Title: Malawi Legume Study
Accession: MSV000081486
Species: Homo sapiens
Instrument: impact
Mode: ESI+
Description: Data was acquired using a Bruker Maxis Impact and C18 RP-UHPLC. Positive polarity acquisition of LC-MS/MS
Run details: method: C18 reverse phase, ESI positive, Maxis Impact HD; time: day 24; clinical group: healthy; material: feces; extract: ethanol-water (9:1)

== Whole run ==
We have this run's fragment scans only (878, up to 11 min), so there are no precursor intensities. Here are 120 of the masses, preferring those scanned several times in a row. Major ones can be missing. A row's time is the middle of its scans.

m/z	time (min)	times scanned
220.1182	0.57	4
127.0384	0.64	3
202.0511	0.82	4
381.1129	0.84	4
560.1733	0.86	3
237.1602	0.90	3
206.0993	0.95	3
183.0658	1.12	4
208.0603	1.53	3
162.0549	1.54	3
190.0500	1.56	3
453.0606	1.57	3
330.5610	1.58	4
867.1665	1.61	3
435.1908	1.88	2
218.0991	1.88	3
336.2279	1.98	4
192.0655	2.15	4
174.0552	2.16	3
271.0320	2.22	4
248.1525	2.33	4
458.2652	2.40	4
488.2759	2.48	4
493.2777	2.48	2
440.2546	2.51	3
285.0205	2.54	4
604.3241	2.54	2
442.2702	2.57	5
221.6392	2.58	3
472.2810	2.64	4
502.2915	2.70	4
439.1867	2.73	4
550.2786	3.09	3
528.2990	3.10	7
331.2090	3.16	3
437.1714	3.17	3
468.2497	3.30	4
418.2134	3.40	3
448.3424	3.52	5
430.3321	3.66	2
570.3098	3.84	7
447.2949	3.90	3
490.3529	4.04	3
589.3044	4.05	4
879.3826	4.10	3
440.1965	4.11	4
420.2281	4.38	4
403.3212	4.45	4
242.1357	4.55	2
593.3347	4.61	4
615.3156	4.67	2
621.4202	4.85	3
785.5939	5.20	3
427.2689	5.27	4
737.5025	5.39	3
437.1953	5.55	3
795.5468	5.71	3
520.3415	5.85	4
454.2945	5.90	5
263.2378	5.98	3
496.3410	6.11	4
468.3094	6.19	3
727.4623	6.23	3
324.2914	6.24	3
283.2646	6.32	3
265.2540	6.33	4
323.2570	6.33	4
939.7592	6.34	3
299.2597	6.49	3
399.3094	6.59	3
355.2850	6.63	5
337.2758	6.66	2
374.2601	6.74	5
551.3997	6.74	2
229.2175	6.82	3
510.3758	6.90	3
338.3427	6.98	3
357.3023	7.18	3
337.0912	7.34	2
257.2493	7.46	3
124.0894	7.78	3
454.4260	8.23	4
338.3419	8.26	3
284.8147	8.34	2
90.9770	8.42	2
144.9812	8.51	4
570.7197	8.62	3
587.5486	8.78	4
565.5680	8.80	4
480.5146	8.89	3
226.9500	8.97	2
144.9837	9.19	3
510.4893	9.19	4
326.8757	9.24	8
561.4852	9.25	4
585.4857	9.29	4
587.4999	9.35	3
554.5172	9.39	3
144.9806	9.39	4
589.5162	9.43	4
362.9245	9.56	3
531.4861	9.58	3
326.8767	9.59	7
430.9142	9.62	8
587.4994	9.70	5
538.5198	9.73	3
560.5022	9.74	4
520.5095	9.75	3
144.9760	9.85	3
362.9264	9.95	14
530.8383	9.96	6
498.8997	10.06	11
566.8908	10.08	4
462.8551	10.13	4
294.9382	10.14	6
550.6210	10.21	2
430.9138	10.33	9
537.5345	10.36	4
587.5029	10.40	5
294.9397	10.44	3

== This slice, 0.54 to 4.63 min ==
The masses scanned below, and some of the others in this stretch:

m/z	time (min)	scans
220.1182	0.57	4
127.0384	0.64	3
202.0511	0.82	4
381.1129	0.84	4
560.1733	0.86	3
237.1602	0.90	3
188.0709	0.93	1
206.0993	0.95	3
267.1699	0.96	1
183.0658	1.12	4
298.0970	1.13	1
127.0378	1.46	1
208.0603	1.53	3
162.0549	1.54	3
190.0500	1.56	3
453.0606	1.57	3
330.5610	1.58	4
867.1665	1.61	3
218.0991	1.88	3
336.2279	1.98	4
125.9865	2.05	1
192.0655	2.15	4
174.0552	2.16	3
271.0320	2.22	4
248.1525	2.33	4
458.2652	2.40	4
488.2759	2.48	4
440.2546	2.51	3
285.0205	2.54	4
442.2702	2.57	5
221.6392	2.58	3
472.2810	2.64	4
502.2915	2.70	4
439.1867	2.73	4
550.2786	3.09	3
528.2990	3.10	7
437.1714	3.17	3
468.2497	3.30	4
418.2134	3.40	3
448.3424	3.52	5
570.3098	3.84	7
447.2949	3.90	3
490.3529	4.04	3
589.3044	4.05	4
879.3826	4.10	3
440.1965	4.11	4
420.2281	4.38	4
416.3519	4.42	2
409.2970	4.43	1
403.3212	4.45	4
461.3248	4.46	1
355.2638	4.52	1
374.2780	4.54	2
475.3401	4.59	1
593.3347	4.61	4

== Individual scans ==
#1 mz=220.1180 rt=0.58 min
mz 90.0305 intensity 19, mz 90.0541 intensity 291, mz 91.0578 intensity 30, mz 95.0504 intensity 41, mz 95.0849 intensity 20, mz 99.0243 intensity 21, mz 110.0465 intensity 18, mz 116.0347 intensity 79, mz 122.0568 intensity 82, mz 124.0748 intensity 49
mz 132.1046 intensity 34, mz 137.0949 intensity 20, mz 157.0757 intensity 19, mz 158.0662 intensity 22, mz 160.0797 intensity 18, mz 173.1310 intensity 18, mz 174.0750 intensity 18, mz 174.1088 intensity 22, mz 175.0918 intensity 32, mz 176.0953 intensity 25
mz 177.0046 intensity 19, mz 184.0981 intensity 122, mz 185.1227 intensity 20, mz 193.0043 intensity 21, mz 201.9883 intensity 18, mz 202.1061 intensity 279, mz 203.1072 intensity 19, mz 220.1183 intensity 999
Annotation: [M+H]+ of C9H17NO5; best candidate, uncertain: pantothenic acid, CC(C)(CO)C(O)C(=O)NCCC(=O)O.
Annotated peaks: 220.1183 = C9H18NO5+ precursor; 202.1061 = C9H16NO4+ (loss of H2O); 184.0981 = C9H14NO3+ (loss of 2 H2O); 174.0750 = C7H12NO4+ (loss of C2H6O); 124.0748 = C7H10NO+; 116.0347 = C4H6NO3+; 95.0849 = C7H11+; 95.0504 = C6H7O+; 90.0541 = C3H8NO2+
Structure candidates for C9H17NO5 [M+H]+, most likely first: 58% pantothenic acid, CC(C)(CO)C(O)C(=O)NCCC(=O)O; 4% 2-[(2,4-dihydroxy-3,3-dimethylbutanoyl)amino]propanoic acid, CC(NC(=O)C(O)C(C)(C)CO)C(=O)O; 38% something else

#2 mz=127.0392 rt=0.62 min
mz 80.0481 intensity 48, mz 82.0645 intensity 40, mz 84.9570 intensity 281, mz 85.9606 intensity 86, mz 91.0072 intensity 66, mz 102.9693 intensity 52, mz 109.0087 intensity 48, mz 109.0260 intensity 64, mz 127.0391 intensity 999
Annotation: Best ion formula, uncertain: C6H7O3+.

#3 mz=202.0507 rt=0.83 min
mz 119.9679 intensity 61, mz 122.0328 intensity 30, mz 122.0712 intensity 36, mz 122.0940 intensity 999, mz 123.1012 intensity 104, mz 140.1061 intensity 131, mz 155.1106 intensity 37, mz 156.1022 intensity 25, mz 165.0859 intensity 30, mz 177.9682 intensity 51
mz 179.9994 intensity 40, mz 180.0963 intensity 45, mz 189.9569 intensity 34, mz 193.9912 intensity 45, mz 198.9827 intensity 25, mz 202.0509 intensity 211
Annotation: [M+Na]+ of C6H13NO3S, probably Cyclamate, O=S(=O)(O)NC1CCCCC1. Likely class: Organic sulfuric acids and derivatives. This scan alone may not settle the call.
Annotated peaks: 202.0509 = C6H13NNaO3S+ precursor; 122.0940 = C6H13NNa+ (loss of SO3)
Structure candidates for C6H13NO3S [M+Na]+, most likely first: 73% Cyclamate, O=S(=O)(O)NC1CCCCC1; 27% something else

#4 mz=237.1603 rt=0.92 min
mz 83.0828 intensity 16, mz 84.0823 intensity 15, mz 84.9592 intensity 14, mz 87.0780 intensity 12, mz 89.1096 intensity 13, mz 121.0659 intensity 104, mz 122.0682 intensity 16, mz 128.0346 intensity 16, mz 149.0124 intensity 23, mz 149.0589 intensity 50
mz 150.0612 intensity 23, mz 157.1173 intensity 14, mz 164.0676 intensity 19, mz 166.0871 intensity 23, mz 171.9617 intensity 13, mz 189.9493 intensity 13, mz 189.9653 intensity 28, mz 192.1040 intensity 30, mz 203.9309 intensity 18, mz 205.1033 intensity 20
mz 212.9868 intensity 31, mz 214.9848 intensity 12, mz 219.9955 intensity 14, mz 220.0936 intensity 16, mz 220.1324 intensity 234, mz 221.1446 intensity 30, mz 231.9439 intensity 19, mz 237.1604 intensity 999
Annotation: C13H21N2O2+; most likely C13H20N2O2 as [M+H]+. No structure assigned.
Annotated peaks: 237.1604 = C13H21N2O2+ precursor; 220.1324 = C13H18NO2+ (loss of NH3); 166.0871 = C9H12NO2+ (loss of C4H9N); 149.0589 = C9H9O2+ (loss of C4H12N2); 121.0659 = C8H9O+

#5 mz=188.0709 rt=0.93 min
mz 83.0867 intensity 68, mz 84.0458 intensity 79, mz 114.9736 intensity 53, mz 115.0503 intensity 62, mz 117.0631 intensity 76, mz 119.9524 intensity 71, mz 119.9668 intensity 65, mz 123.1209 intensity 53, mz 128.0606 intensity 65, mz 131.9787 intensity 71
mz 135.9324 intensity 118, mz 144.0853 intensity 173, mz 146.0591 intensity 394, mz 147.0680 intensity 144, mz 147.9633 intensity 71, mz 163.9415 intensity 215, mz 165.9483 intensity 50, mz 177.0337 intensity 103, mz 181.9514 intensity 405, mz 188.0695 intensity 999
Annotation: Best ion formula, uncertain: C11H10NO2+.

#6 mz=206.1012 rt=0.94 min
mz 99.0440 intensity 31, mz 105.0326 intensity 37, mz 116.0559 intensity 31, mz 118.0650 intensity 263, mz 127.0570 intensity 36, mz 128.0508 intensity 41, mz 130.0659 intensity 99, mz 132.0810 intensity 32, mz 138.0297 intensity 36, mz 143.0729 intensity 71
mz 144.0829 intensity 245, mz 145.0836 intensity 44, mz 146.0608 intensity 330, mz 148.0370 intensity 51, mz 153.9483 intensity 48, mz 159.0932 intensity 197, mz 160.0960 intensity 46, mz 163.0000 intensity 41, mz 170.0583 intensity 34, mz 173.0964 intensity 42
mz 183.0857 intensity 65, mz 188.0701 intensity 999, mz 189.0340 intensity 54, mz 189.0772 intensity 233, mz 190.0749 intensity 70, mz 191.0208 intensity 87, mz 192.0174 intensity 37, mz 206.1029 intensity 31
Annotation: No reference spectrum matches. No formula scored well. By mass alone: 130.0659 C9H8N+, 118.0650 C8H8N+.

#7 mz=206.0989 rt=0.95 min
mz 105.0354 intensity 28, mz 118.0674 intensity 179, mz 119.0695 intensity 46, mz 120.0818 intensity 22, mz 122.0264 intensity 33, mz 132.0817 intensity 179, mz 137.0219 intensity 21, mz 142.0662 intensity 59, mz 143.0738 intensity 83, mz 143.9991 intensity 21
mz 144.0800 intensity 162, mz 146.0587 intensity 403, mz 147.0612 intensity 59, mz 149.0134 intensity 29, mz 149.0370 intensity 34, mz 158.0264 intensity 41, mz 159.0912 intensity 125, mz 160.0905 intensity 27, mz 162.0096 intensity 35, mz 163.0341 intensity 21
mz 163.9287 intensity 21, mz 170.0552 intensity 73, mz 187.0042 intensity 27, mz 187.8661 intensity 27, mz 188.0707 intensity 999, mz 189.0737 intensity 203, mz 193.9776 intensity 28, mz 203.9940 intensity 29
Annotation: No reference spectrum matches. No formula scored well. By mass alone: 132.0817 C9H10N+.

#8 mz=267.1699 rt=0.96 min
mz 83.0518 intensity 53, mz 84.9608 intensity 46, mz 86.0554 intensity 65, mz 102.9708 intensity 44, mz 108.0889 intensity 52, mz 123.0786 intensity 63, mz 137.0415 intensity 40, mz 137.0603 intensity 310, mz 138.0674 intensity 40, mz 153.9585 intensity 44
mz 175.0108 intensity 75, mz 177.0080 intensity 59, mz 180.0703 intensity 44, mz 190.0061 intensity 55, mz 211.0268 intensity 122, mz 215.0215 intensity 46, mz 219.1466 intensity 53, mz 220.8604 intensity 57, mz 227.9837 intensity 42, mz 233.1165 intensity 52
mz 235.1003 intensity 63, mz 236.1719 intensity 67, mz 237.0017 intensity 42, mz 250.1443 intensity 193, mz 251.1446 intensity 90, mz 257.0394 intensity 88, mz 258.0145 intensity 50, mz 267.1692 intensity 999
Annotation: Best ion formula, uncertain: C14H23N2O3+.

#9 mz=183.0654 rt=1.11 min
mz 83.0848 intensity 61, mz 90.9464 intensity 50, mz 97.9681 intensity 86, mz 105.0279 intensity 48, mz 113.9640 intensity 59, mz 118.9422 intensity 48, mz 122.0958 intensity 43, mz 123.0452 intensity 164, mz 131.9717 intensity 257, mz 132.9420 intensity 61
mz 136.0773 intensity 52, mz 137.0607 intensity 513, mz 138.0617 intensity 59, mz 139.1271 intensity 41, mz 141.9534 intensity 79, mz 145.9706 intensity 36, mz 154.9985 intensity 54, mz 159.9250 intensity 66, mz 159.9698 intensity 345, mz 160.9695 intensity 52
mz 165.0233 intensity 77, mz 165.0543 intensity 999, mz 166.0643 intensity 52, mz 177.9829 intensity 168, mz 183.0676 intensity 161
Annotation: C9H11O4+; most likely C9H10O4 as [M+H]+. No structure assigned. This scan alone may not settle the call.
Annotated peaks: 165.0543 = C9H9O3+ (loss of H2O); 137.0607 = C8H9O2+ (loss of CH2O2); 123.0452 = C7H7O2+ (loss of C2H4O2); 83.0848 = C6H11+ (loss of C3O4)
Structure candidates for C9H10O4 [M+H]+, most likely first: 23% 3,5-Dihydroxyphenylpropionoic acid, O=C(O)CCc1cc(O)cc(O)c1; 17% Dihydrocaffeic acid, O=C(O)CCc1ccc(O)c(O)c1; 6% 4-Hydroxyphenyllactic acid, CC(O)(C(=O)O)c1ccc(O)cc1; 4% O=C(O)CCc1ccc(O)cc1O; 50% something else

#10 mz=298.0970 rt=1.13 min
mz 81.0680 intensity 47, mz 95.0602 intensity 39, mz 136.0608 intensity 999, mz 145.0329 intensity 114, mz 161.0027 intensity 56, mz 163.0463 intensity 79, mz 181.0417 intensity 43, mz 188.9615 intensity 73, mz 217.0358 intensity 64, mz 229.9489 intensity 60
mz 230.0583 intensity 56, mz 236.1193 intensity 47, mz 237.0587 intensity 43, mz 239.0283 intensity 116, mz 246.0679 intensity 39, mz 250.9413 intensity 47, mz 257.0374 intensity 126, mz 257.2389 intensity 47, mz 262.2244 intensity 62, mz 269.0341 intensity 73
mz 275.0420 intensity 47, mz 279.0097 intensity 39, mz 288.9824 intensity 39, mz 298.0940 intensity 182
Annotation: [M+H]+ of C11H15N5O3S; a weak lead is 5'-methylthioadenosine, CSCC1OC(n2cnc3c(N)ncnc32)C(O)C1O or something close to it. Likely class: 5'-deoxyribonucleosides.
Annotated peaks: 298.0940 = C11H16N5O3S+ precursor; 230.0583 = C8H12N3O3S+ (loss of C3H4N2); 161.0027 = C4H5N2O3S+; 145.0329 = C6H9O2S+; 136.0608 = C5H6N5+
Structure candidates for C11H15N5O3S [M+H]+, most likely first: 39% 5'-methylthioadenosine, CSCC1OC(n2cnc3c(N)ncnc32)C(O)C1O; 12% CSC1C(O)C(CO)OC1n1cnc2c(N)ncnc21; 6% CC1(n2cnc3c(N)ncnc32)OC(CO)C(O)C1S; 43% something else

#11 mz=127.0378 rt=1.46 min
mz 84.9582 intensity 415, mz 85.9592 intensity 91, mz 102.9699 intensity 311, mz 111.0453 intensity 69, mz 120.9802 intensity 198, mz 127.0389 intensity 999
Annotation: Likely inorganic or metal-containing ion. This scan alone may not settle the call.

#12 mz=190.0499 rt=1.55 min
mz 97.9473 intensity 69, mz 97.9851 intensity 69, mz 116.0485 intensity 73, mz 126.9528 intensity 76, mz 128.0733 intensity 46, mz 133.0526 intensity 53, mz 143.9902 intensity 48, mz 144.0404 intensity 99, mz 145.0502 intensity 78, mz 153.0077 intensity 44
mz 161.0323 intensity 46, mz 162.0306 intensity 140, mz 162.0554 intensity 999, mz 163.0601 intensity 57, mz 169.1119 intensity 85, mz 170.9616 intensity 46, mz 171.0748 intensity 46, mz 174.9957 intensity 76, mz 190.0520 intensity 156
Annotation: C10H8NO3+; most likely C10H7NO3 as [M+H]+. No structure assigned. This scan alone may not settle the call.
Annotated peaks: 190.0520 = C10H8NO3+ precursor; 162.0554 = C9H8NO2+ (loss of CO); 116.0485 = C8H6N+ (loss of C2H2O3)
Structure candidates for C10H7NO3 [M+H]+, most likely first: 13% Kynurenic acid, O=C(O)c1cc(=O)c2ccccc2[nH]1; 3% (8-hydroxyquinolin-2-yl) formate, O=COc1ccc2cccc(O)c2n1; 84% something else

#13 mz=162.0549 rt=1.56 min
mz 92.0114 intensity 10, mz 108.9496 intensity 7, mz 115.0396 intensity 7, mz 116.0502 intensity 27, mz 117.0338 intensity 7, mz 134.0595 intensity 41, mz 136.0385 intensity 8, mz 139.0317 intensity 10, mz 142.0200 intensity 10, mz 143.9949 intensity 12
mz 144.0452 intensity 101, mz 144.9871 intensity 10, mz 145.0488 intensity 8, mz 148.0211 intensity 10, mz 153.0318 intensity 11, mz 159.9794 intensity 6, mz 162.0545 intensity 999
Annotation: C9H8NO2+; most likely C9H7NO2 as [M+H]+. No structure assigned. This scan alone may not settle the call.
Annotated peaks: 162.0545 = C9H8NO2+ precursor; 144.0452 = C9H6NO+ (loss of H2O); 136.0385 = C7H6NO2+ (loss of C2H2); 134.0595 = C8H8NO+ (loss of CO); 117.0338 = C8H5O+ (loss of CH3NO); 116.0502 = C8H6N+ (loss of CH2O2)
Structure candidates for C9H7NO2 [M+H]+, most likely first: 8% 2,8-Quinolinediol, O=c1ccc2cccc(O)c2[nH]1; 4% quinoline-2,6-diol, Oc1ccc2nc(O)ccc2c1; 3% O=C1c2cccnc2C=CC1O (in silico); 85% something else

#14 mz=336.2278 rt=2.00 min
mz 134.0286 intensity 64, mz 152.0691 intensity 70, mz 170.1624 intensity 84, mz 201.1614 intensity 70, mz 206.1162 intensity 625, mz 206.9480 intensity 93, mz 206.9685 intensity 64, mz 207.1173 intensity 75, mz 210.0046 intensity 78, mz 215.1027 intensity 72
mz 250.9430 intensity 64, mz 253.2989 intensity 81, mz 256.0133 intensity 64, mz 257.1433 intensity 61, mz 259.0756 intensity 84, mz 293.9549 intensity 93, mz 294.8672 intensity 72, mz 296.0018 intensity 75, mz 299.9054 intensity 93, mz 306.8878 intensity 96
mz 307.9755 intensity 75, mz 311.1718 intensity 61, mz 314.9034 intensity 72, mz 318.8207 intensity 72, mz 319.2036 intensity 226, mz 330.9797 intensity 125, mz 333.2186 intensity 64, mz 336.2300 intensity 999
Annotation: Best ion formula, uncertain: C18H30N3O3+.

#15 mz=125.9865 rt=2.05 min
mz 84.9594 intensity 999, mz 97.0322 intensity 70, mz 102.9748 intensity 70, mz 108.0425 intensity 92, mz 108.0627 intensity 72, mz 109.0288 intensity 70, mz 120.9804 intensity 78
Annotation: Probably not a sample metabolite as such: calcium adduct ion, CaC3H4NO2+.

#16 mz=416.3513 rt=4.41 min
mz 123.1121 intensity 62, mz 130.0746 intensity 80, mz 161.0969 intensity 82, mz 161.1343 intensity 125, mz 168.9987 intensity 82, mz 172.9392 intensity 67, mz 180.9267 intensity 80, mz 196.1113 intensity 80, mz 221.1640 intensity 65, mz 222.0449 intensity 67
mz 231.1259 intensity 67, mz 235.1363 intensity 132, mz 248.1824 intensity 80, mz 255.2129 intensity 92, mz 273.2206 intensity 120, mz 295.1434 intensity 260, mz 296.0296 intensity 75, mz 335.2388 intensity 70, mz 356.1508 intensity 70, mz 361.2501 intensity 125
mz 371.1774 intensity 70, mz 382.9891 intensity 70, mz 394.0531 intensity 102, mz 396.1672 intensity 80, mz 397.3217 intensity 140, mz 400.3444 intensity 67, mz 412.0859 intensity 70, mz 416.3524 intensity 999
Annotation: Best ion formula, uncertain: C27H46NO2+. This scan alone may not settle the call.

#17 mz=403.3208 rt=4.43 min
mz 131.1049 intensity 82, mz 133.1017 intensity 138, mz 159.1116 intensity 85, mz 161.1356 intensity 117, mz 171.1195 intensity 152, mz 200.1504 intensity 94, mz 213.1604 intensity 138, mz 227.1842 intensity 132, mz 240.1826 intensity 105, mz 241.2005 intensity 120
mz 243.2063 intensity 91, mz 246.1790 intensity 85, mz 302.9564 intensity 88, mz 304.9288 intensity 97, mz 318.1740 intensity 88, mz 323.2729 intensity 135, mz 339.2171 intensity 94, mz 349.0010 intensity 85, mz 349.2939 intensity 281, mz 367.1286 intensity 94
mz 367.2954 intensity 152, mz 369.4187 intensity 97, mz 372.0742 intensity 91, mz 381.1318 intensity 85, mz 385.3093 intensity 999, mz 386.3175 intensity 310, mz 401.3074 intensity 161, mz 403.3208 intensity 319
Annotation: Best ion formula, uncertain: C26H43O3+.
Annotated peaks: 403.3208 = C26H43O3+ precursor; 385.3093 = C26H41O2+ (loss of H2O); 323.2729 = C24H35+; 133.1017 = C10H13+
Structure candidates for C26H42O3 [M+H]+, most likely first: 15% CC(CCCC(C)(C)O)C1CCC2C(C=CC3=CC(O)CC(O)C3)=CCCC21C; 11% CC(CCCC(C)(C)O)C1CCC2C(=CC=C3CC(O)CCC3=O)CCCC21C; 74% something else

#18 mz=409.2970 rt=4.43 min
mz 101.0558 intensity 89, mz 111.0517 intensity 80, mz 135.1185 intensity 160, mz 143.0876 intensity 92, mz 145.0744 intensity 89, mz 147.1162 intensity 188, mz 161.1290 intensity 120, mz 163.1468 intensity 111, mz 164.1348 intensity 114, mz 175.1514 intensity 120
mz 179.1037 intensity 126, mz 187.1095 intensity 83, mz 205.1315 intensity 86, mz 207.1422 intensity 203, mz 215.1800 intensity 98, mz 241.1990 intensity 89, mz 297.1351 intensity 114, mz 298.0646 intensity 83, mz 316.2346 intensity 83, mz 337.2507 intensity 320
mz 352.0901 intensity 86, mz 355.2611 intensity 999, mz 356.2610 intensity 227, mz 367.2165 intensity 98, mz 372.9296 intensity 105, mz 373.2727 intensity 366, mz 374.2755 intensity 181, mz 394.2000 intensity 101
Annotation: C24H41O5+; most likely C24H40O5 as [M+H]+. No structure assigned. Likely class: Steroids and steroid derivatives.
Annotated peaks: 373.2727 = C24H37O3+ (loss of 2 H2O); 355.2611 = C24H35O2+ (loss of 3 H2O); 337.2507 = C24H33O+; 215.1800 = C16H23+; 147.1162 = C11H15+
Structure candidates for C24H40O5 [M+H]+, most likely first: 20% cholic acid, CC(CCC(=O)O)C1CCC2C3C(O)CC4CC(O)CCC4(C)C3CC(O)C12C; 5% Muricholic acid, CC(CCC(=O)O)C1CCC2C3C(O)C(O)C4CC(O)CCC4(C)C3CCC12C; 75% something else

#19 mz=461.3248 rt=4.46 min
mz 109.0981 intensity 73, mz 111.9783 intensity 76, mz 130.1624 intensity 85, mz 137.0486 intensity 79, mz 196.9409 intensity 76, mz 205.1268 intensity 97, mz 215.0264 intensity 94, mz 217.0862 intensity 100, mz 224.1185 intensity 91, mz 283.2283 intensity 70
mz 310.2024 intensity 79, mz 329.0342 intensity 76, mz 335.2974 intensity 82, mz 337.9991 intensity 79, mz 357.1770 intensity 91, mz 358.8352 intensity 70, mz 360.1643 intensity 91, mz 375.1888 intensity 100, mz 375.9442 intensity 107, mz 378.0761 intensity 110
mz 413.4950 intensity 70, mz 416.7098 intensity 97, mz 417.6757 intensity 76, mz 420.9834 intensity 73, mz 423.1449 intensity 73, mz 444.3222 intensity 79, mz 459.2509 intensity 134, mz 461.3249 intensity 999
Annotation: Best ion formula, uncertain: C28H45O5+. This scan alone may not settle the call.

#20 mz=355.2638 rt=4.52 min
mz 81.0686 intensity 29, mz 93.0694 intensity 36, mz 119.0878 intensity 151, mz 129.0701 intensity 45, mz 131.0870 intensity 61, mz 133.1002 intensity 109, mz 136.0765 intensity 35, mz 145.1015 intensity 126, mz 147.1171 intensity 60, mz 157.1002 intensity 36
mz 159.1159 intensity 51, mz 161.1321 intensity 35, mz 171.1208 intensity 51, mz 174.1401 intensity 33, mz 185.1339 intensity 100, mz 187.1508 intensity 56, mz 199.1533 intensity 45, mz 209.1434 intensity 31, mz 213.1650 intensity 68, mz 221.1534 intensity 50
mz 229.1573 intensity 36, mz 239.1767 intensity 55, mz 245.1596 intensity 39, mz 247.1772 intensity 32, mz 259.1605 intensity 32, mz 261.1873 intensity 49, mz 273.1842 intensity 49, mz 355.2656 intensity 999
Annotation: Ion formula C24H35O2+; adduct and structure open.

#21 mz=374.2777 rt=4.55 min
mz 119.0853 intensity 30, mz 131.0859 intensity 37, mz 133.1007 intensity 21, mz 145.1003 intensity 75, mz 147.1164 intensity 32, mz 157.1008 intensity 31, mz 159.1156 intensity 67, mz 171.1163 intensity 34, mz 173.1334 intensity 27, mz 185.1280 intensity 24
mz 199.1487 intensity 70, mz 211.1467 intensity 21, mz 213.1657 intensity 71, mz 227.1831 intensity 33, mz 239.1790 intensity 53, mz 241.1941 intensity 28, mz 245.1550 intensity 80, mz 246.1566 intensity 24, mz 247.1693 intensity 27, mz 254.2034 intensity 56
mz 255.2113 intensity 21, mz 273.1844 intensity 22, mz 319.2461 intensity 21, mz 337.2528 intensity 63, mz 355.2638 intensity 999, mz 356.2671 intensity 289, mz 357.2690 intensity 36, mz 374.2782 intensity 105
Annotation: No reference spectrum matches. Tentative formulas, best first: C22H36N3O2+, score 0.67. If right, neutral C22H35N3O2, [M+H]+. Assuming C22H36N3O2+: fragments: 245.1550 C16H21O2+, 239.1790 C18H23+, 199.1487 C15H19+, 159.1156 C12H15+, 145.1003 C11H13+.

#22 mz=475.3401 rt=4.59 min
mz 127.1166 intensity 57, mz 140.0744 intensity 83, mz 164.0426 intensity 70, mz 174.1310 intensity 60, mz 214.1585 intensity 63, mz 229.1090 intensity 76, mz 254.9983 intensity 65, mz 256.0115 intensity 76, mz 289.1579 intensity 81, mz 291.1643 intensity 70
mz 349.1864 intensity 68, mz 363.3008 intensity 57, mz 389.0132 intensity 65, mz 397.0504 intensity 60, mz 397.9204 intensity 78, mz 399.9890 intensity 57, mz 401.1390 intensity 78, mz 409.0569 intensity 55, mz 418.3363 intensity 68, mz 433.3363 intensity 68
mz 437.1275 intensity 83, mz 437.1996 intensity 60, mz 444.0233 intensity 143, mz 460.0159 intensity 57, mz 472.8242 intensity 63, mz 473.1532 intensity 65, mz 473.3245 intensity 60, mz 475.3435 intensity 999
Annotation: Best ion formula, uncertain: C29H47O5+. This scan alone may not settle the call.

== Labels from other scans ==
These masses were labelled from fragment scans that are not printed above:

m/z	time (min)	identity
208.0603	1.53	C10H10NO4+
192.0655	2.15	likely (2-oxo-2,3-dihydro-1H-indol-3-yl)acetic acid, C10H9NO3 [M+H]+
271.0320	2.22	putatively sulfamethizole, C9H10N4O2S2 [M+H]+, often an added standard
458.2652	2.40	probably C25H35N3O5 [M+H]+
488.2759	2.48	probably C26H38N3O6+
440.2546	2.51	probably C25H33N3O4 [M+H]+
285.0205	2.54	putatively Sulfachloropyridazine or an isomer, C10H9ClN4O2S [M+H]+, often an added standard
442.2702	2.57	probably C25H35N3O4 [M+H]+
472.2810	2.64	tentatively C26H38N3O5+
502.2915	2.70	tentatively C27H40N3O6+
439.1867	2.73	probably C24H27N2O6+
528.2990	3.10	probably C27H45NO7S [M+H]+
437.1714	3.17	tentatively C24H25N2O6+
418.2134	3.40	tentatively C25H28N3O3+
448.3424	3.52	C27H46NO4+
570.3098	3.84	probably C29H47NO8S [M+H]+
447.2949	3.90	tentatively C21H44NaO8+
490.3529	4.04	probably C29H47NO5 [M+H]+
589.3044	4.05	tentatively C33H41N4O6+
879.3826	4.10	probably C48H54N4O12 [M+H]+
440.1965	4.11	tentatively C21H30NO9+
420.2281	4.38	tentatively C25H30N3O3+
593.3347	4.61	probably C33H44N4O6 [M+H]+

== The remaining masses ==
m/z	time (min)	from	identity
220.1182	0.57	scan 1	tentatively pantothenic acid, C9H17NO5 [M+H]+
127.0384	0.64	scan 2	tentatively C6H7O3+
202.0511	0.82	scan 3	likely Cyclamate, C6H13NO3S [M+Na]+
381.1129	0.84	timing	probably [2M+Na]+ of the molecule that gives 202.0511 (likely Cyclamate)
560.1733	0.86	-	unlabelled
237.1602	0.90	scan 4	probably C13H20N2O2 [M+H]+
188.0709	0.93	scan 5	tentatively C11H10NO2+
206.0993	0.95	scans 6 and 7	unlabelled
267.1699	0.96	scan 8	tentatively C14H23N2O3+
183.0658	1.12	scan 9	probably C9H10O4 [M+H]+
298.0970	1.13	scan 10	tentatively 5'-methylthioadenosine or an isomer, C11H15N5O3S [M+H]+
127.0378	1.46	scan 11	probably an inorganic or metal-containing ion
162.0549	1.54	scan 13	probably C9H7NO2 [M+H]+
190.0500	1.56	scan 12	probably C10H7NO3 [M+H]+
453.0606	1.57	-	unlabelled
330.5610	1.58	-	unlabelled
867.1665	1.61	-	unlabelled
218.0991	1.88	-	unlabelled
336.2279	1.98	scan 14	tentatively C18H30N3O3+
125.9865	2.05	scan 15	probably a calcium adduct ion
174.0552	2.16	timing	probably [M+H-H2O]+ of the molecule that gives 192.0655 (likely (2-oxo-2,3-dihydro-1H-indol-3-yl)acetic acid)
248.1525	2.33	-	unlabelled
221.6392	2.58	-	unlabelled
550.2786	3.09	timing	probably [M+Na]+ of the molecule that gives 528.2990 (C27H45NO7S)
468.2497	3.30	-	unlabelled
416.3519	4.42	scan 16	tentatively C27H46NO2+
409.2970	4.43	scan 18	probably C24H40O5 [M+H]+
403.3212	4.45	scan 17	tentatively C26H43O3+
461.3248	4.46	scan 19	tentatively C28H45O5+
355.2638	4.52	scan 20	probably C24H35O2+
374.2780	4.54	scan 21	unlabelled
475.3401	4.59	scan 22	tentatively C29H47O5+

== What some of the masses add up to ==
- At 0.82 min, 2 masses probably come from one molecule, likely Cyclamate (C6H13NO3S): 202.0511 [M+Na]+ and 381.1129 [2M+Na]+.
- At 2.15 min, 2 masses probably come from one molecule, likely (2-oxo-2,3-dihydro-1H-indol-3-yl)acetic acid (C10H9NO3): 192.0655 [M+H]+ and 174.0552 [M+H-H2O]+.
- At 3.10 min, 2 masses probably come from one molecule, C27H45NO7S: 528.2990 [M+H]+ and 550.2786 [M+Na]+.